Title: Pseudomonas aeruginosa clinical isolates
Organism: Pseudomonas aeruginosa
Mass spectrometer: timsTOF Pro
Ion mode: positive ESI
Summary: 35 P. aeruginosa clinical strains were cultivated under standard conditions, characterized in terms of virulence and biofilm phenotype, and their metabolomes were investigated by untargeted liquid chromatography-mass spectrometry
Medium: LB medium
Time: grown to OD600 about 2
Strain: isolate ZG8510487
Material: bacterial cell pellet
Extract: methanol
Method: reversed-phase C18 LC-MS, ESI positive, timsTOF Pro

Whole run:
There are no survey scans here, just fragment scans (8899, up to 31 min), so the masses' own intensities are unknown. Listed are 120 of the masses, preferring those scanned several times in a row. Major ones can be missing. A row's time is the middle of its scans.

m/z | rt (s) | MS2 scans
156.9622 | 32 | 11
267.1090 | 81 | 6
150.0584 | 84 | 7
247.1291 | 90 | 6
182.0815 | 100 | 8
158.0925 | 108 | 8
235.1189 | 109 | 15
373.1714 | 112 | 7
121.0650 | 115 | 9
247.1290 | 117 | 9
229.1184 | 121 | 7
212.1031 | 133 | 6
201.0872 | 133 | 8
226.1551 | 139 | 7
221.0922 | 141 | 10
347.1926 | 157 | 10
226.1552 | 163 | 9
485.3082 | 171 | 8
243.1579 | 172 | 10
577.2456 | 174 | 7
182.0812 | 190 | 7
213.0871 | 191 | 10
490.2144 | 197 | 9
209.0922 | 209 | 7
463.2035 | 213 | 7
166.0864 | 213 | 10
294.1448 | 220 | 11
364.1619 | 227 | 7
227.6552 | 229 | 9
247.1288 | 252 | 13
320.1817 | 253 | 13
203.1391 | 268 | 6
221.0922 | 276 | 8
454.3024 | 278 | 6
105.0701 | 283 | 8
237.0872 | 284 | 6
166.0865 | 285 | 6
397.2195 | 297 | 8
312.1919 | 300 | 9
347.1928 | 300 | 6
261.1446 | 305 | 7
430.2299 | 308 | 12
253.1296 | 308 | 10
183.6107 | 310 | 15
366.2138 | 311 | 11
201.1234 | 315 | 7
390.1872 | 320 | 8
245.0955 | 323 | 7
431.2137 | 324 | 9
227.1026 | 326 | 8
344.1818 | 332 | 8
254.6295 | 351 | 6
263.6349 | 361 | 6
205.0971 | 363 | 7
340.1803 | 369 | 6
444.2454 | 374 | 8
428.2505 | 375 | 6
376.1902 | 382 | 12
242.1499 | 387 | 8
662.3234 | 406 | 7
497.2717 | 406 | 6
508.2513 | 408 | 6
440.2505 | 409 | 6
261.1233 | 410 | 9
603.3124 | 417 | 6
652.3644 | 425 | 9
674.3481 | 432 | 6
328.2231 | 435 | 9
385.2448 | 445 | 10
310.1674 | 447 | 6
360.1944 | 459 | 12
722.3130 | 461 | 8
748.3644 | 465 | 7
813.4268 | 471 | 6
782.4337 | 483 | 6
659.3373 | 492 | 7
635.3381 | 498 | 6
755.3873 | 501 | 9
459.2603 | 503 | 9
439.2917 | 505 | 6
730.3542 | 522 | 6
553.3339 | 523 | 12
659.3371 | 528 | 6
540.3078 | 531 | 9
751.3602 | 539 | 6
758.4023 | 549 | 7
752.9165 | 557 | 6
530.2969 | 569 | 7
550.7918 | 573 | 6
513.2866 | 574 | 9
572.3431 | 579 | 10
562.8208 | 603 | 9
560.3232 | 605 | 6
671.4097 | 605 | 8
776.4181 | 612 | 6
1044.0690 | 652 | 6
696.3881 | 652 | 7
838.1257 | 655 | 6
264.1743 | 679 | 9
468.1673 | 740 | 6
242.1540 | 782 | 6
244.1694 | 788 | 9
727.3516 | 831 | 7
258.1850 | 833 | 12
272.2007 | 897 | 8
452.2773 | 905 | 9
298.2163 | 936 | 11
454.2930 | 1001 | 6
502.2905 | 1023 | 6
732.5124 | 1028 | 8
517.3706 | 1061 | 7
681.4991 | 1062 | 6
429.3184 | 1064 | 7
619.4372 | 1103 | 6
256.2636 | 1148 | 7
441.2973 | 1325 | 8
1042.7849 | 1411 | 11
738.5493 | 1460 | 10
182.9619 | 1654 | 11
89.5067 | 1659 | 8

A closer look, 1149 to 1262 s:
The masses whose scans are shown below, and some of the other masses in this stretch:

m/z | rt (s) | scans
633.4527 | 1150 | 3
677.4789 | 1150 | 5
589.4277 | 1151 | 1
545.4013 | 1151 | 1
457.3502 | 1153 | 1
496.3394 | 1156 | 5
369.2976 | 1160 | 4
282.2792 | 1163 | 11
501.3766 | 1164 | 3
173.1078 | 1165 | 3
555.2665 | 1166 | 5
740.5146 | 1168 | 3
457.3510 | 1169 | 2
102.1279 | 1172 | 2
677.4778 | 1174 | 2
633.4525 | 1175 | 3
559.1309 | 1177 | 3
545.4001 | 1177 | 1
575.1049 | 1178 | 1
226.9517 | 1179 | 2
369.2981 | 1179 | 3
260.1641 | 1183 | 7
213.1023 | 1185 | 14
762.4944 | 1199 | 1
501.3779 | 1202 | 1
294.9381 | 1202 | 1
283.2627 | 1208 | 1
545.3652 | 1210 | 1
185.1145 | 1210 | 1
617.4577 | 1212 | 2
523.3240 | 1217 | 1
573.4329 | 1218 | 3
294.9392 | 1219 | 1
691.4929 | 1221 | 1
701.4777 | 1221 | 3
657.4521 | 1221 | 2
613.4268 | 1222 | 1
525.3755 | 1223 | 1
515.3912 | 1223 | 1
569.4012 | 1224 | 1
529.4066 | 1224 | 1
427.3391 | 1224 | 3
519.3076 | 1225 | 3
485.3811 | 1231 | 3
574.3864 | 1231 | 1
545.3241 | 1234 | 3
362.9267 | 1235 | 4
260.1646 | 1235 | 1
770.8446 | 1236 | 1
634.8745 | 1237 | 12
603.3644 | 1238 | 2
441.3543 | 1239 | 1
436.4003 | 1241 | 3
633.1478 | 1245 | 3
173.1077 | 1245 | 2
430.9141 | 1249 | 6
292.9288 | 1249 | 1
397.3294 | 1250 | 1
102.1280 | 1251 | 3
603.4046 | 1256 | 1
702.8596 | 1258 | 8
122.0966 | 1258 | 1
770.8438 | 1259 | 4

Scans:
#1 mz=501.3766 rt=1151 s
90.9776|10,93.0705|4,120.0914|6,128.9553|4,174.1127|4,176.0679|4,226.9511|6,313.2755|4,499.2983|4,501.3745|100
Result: Small ions: 174.1127 C8H16NO3+, 93.0705 C7H9+.

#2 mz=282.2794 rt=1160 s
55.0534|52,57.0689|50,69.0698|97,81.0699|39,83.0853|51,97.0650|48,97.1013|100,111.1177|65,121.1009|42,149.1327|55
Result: Likely formula C18H35NO ([M+H]+, ion C18H36NO+).
Peak assignments: 55.0534 = C4H7+; 69.0698 = C5H9+; 81.0699 = C6H9+; 83.0853 = C6H11+; 97.0650 = C6H9O+; 97.1013 = C7H13+; 111.1177 = C8H15+; 121.1009 = C9H13+; 149.1327 = C11H17+

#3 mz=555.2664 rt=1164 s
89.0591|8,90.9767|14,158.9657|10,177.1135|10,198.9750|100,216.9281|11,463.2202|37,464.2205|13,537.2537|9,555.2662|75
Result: Small ions: 89.0591 C4H9O2+.

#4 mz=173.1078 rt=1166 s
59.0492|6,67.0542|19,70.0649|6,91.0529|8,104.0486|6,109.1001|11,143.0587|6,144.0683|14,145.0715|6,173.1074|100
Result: Tentative composition C11H13N2+.

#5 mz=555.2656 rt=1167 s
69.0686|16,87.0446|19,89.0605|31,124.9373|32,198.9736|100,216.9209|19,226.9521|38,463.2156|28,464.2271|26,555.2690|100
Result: Small ions: 89.0605 C4H9O2+, 87.0446 C4H7O2+.

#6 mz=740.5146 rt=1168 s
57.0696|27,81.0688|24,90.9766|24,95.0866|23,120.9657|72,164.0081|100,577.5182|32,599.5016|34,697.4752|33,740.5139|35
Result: Small ions: 57.0696 C4H9+.

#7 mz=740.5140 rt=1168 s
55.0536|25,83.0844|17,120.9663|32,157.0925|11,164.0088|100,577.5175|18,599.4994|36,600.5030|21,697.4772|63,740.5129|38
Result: Small ions: 55.0536 C4H7+.

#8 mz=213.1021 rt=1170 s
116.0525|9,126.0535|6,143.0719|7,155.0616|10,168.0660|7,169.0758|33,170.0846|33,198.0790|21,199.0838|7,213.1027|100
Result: Likely formula C13H12N2O ([M+H]+, ion C13H13N2O+). This scan alone may not settle the call.
Peak assignments: 169.0758 = C11H9N2+ (loss of C2H4O); 170.0846 = C11H10N2+•; 198.0790 = C12H10N2O+•; 213.1027 = C13H13N2O+ (precursor)
Possible structures for C13H12N2O [M+H]+ (probability): 0.39 Harmine, COc1ccc2c(c1)[nH]c1c(C)nccc12; 0.11 6-Methoxyharman, COc1ccc2[nH]c3c(C)nccc3c2c1; 0.50 other

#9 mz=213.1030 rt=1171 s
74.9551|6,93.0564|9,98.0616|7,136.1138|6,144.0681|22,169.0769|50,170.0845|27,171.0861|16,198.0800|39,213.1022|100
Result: [M+H]+ of C13H12N2O; best candidate, uncertain: Harmine, COc1ccc2c(c1)[nH]c1c(C)nccc12. This scan alone may not settle the call.
Peak assignments: 144.0681 = C9H8N2+•; 169.0769 = C11H9N2+ (loss of C2H4O); 170.0845 = C11H10N2+•; 213.1022 = C13H13N2O+ (precursor)
Possible structures for C13H12N2O [M+H]+ (probability): 0.63 Harmine, COc1ccc2c(c1)[nH]c1c(C)nccc12; 0.11 4-Methoxy-1-methyl-9h-pyrido[3,4-b]indole, COc1cnc(C)c2[nH]c3ccccc3c12; 0.07 6-Methoxyharman, COc1ccc2[nH]c3c(C)nccc3c2c1; 0.19 other

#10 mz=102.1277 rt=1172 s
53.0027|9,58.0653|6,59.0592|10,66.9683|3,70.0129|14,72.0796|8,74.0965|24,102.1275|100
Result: Ion formula C6H16N+; adduct and structure open. This scan alone may not settle the call.

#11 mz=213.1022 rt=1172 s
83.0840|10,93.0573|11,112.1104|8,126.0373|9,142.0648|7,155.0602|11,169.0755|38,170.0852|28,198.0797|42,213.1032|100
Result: Likely formula C13H12N2O ([M+H]+, ion C13H13N2O+). This scan alone may not settle the call.
Peak assignments: 93.0573 = C6H7N+•; 142.0648 = C10H8N+ (loss of C3H5NO); 155.0602 = C10H7N2+ (loss of C3H6O); 169.0755 = C11H9N2+ (loss of C2H4O); 198.0797 = C12H10N2O+•; 213.1032 = C13H13N2O+ (precursor)
Possible structures for C13H12N2O [M+H]+ (probability): 0.39 Harmine, COc1ccc2c(c1)[nH]c1c(C)nccc12; 0.12 6-Methoxyharman, COc1ccc2[nH]c3c(C)nccc3c2c1; 0.05 7-methoxy-1-methyl-2H-pyrido[3,4-b]indole, COc1ccc2c3cc[nH]c(C)c-3nc2c1; 0.44 other

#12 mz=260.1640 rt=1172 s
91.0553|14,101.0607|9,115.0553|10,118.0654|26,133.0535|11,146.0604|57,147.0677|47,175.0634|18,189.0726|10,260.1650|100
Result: Likely formula C16H21NO2 ([M+H]+, ion C16H22NO2+). This scan alone may not settle the call.
Peak assignments: 101.0607 = C5H9O2+; 115.0553 = C9H7+; 118.0654 = C8H8N+; 146.0604 = C9H8NO+; 147.0677 = C9H9NO+•; 175.0634 = C10H9NO2+•; 260.1650 = C16H22NO2+ (precursor)
Possible structures for C16H21NO2 [M+H]+ (probability): 0.34 2-heptyl-3-hydroxy-4(1H)-Quinolone, CCCCCCCc1nc2ccccc2c(O)c1O; 0.66 other

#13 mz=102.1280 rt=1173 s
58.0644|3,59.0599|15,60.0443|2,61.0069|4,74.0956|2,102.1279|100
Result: Ion formula C6H16N+; adduct and structure open. This scan alone may not settle the call.

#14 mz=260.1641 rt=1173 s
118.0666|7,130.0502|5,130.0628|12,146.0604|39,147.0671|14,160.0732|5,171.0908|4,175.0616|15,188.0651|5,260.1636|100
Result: Ion formula C16H22NO2+; adduct and structure open. This scan alone may not settle the call.

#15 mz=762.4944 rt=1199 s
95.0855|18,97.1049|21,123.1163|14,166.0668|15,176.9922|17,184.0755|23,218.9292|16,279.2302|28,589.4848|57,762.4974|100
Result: Small ions: 123.1163 C9H15+, 95.0855 C7H11+.

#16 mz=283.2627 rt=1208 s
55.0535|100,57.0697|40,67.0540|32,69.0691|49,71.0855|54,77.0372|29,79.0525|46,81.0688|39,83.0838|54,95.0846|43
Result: Likely formula C18H34O2 ([M+H]+, ion C18H35O2+).

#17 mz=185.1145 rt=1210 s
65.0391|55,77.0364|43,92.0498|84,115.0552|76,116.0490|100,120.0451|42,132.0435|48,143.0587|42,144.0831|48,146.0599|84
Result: No annotation.

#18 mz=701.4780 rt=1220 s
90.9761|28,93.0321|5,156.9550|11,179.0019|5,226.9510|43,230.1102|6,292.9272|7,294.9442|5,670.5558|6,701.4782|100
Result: No annotation.

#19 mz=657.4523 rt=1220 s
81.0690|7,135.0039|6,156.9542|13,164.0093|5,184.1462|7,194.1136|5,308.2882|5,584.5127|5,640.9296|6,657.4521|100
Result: Unassigned.

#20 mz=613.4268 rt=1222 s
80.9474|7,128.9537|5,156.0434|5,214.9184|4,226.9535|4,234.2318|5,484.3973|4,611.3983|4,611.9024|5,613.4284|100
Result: Unassigned.

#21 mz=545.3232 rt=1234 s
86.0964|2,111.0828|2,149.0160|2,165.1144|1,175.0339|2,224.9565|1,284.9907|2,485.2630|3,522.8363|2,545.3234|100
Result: Small ions: 86.0964 C5H12N+.

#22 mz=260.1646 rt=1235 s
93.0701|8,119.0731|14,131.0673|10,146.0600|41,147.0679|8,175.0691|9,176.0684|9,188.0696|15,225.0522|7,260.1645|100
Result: [M+H]+ of C16H21NO2; best candidate, uncertain: 2-heptyl-3-hydroxy-4(1H)-Quinolone, CCCCCCCc1nc2ccccc2c(O)c1O. Likely class: Quinolines and derivatives.
Peak assignments: 93.0701 = C7H9+; 119.0731 = C8H9N+•; 146.0600 = C9H8NO+; 147.0679 = C9H9NO+•; 260.1645 = C16H22NO2+ (precursor)
Possible structures for C16H21NO2 [M+H]+ (probability): 0.52 2-heptyl-3-hydroxy-4(1H)-Quinolone, CCCCCCCc1nc2ccccc2c(O)c1O; 0.48 other

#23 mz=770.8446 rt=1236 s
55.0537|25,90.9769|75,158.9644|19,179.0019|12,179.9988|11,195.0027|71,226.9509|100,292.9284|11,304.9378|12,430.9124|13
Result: Small ions: 55.0537 C4H7+.

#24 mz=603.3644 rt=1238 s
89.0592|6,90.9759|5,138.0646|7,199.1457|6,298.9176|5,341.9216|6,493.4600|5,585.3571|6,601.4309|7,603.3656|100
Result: Tentative composition C36H52NaO6+.

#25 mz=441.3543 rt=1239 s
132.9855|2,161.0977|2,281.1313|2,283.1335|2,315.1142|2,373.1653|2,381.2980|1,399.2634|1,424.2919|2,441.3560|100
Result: Ion formula C24H50NaO5+; adduct and structure open. Another ion of the same compound would help confirm this.

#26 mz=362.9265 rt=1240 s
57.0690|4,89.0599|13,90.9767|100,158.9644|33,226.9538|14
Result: Likely salt cluster ion.

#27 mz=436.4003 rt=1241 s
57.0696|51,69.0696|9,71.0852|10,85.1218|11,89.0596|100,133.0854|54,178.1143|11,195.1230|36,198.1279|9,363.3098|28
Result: Likely formula C24H50O5 ([M+NH4]+, ion C24H54NO5+).
Peak assignments: 57.0696 = C4H9+; 69.0696 = C5H9+; 71.0852 = C5H11+; 195.1230 = C8H19O5+; 363.3098 = C20H43O5+ (loss of C4H11N)
Possible structures for C24H50O5 [M+NH4]+ (probability): 0.43 2-[2-[2-(2-hexadecoxyethoxy)ethoxy]ethoxy]ethanol, CCCCCCCCCCCCCCCCOCCOCCOCCOCCO; 0.06 1-[2-[2-[2-(2-butoxyethoxy)ethoxy]ethoxy]ethoxy]dodecane, CCCCCCCCCCCCOCCOCCOCCOCCOCCCC; 0.03 1-[2-[2-[2-(2-octoxyethoxy)ethoxy]ethoxy]ethoxy]octane, CCCCCCCCOCCOCCOCCOCCOCCCCCCCC; 0.48 other

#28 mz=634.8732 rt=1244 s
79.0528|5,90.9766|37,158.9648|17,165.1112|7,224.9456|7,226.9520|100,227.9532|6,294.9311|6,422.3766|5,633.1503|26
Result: Likely salt cluster ion.

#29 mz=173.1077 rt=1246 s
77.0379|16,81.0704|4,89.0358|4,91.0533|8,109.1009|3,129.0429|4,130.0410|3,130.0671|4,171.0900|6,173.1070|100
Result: Tentative composition C11H13N2+.
Peak assignments: 77.0379 = C6H5+ (loss of C5H8N2); 81.0704 = C6H9+ (loss of C5H4N2); 91.0533 = C7H7+ (loss of C4H6N2); 173.1070 = C11H13N2+ (precursor)

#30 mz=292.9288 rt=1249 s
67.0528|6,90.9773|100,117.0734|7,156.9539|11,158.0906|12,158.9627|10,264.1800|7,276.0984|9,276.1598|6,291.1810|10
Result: Likely inorganic or metal-containing ion.

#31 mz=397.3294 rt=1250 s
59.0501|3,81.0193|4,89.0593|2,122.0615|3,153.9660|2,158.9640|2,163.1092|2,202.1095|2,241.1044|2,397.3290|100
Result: Tentative composition C22H46NaO4+. Another ion of the same compound would help confirm this.

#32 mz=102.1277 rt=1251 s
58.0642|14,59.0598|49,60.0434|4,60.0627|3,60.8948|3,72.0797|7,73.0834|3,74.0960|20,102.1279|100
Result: Ion formula C6H16N+; adduct and structure open.

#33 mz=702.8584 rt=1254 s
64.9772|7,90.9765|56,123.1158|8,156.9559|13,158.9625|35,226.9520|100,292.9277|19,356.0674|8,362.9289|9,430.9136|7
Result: Likely salt cluster ion. This scan alone may not settle the call.

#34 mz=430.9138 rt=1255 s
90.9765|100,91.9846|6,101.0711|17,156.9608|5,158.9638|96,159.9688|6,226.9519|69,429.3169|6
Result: Likely salt cluster ion.

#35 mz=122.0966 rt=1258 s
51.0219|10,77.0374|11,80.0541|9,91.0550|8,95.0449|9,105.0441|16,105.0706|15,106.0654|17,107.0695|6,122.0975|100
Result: [M+H]+ of C8H11N; best candidate, uncertain: 3,4-Dimethylaniline, Cc1ccc(N)cc1C.

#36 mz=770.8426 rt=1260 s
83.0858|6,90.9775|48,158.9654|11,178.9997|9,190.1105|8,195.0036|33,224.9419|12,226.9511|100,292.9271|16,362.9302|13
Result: Reads as salt cluster ion (C8H15O23P2Na10+). This scan alone may not settle the call.

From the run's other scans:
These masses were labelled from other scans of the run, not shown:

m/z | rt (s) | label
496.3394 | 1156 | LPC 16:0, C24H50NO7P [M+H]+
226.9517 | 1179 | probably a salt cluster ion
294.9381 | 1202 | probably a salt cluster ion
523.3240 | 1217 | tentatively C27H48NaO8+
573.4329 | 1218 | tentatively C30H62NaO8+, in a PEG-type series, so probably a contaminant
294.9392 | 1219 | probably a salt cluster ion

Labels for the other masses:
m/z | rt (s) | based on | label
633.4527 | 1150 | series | probably an ethoxylated polymer, one of a series 44.026 Da apart in neutral mass
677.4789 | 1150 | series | probably an ethoxylated polymer, one of a series 44.026 Da apart in neutral mass
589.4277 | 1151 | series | probably an ethoxylated polymer, one of a series 44.026 Da apart in neutral mass
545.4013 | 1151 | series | probably an ethoxylated polymer, one of a series 44.026 Da apart in neutral mass
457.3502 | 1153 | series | probably an ethoxylated polymer, one of a series 44.026 Da apart in neutral mass
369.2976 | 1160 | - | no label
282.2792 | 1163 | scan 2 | probably C18H35NO [M+H]+
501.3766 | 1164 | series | probably an ethoxylated polymer, one of a series 44.026 Da apart in neutral mass
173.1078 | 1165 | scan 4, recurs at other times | tentatively C11H13N2+ (perhaps background, or a peak's tail)
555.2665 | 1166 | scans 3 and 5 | no label
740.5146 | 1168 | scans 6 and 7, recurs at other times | no label (perhaps background, or a peak's tail)
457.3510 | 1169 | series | probably an ethoxylated polymer, one of a series 44.026 Da apart in neutral mass
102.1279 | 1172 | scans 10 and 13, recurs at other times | probably C6H16N+ (perhaps background, or a peak's tail)
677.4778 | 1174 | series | probably an ethoxylated polymer, one of a series 44.026 Da apart in neutral mass
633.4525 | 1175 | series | probably an ethoxylated polymer, one of a series 44.026 Da apart in neutral mass
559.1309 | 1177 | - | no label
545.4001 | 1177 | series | probably an ethoxylated polymer, one of a series 44.026 Da apart in neutral mass
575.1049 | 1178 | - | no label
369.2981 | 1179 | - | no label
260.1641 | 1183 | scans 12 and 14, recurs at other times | probably C16H21NO2 [M+H]+ (perhaps background, or a peak's tail)
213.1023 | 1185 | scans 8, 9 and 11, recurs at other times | tentatively Harmine, C13H12N2O [M+H]+ (perhaps background, or a peak's tail)
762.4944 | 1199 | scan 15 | no label
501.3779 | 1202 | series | probably an ethoxylated polymer, one of a series 44.026 Da apart in neutral mass
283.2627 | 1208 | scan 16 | probably C18H34O2 [M+H]+
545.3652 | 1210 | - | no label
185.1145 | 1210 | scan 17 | no label
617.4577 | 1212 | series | probably an ethoxylated polymer, one of a series 44.026 Da apart in neutral mass
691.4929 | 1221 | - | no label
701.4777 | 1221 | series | probably an ethoxylated polymer, one of a series 44.026 Da apart in neutral mass
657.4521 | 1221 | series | probably an ethoxylated polymer, one of a series 44.026 Da apart in neutral mass
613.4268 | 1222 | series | probably an ethoxylated polymer, one of a series 44.026 Da apart in neutral mass
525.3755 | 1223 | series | probably an ethoxylated polymer, one of a series 44.026 Da apart in neutral mass
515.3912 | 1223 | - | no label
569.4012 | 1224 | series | probably an ethoxylated polymer, one of a series 44.026 Da apart in neutral mass
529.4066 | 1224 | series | probably an ethoxylated polymer, one of a series 44.026 Da apart in neutral mass
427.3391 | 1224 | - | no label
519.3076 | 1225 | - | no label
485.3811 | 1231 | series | probably an ethoxylated polymer, one of a series 44.026 Da apart in neutral mass
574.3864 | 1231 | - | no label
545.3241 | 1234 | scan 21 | no label
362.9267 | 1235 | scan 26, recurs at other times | probably a salt cluster ion (perhaps background, or a peak's tail)
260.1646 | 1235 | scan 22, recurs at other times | tentatively 2-heptyl-3-hydroxy-4(1H)-Quinolone, C16H21NO2 [M+H]+ (perhaps background, or a peak's tail)
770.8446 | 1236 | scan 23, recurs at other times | no label (perhaps background, or a peak's tail)
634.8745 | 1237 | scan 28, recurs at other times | probably a salt cluster ion (perhaps background, or a peak's tail)
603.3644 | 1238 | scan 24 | tentatively C36H52NaO6+
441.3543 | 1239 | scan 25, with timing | probably [M+Na]+ of the molecule that gives 436.4003 (C24H50O5)
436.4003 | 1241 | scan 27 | probably C24H50O5 [M+NH4]+
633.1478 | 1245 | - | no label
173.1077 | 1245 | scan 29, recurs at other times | tentatively C11H13N2+ (perhaps background, or a peak's tail)
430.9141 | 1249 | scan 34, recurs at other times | probably a salt cluster ion (perhaps background, or a peak's tail)
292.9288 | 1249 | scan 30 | probably an inorganic or metal-containing ion
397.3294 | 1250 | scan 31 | tentatively C22H46NaO4+, in a PEG-type series, so probably a contaminant
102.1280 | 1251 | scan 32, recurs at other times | probably C6H16N+ (perhaps background, or a peak's tail)
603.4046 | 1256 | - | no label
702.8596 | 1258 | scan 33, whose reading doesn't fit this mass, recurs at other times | no label (perhaps background, or a peak's tail)
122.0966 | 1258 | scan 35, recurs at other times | tentatively 3,4-Dimethylaniline, C8H11N [M+H]+, usually a lab contaminant (perhaps background, or a peak's tail)
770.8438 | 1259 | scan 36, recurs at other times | probably a salt cluster ion (perhaps background, or a peak's tail)

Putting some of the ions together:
- At 1241 s, 2 masses probably come from one molecule, C24H50O5: 436.4003 [M+NH4]+ and 441.3543 [M+Na]+.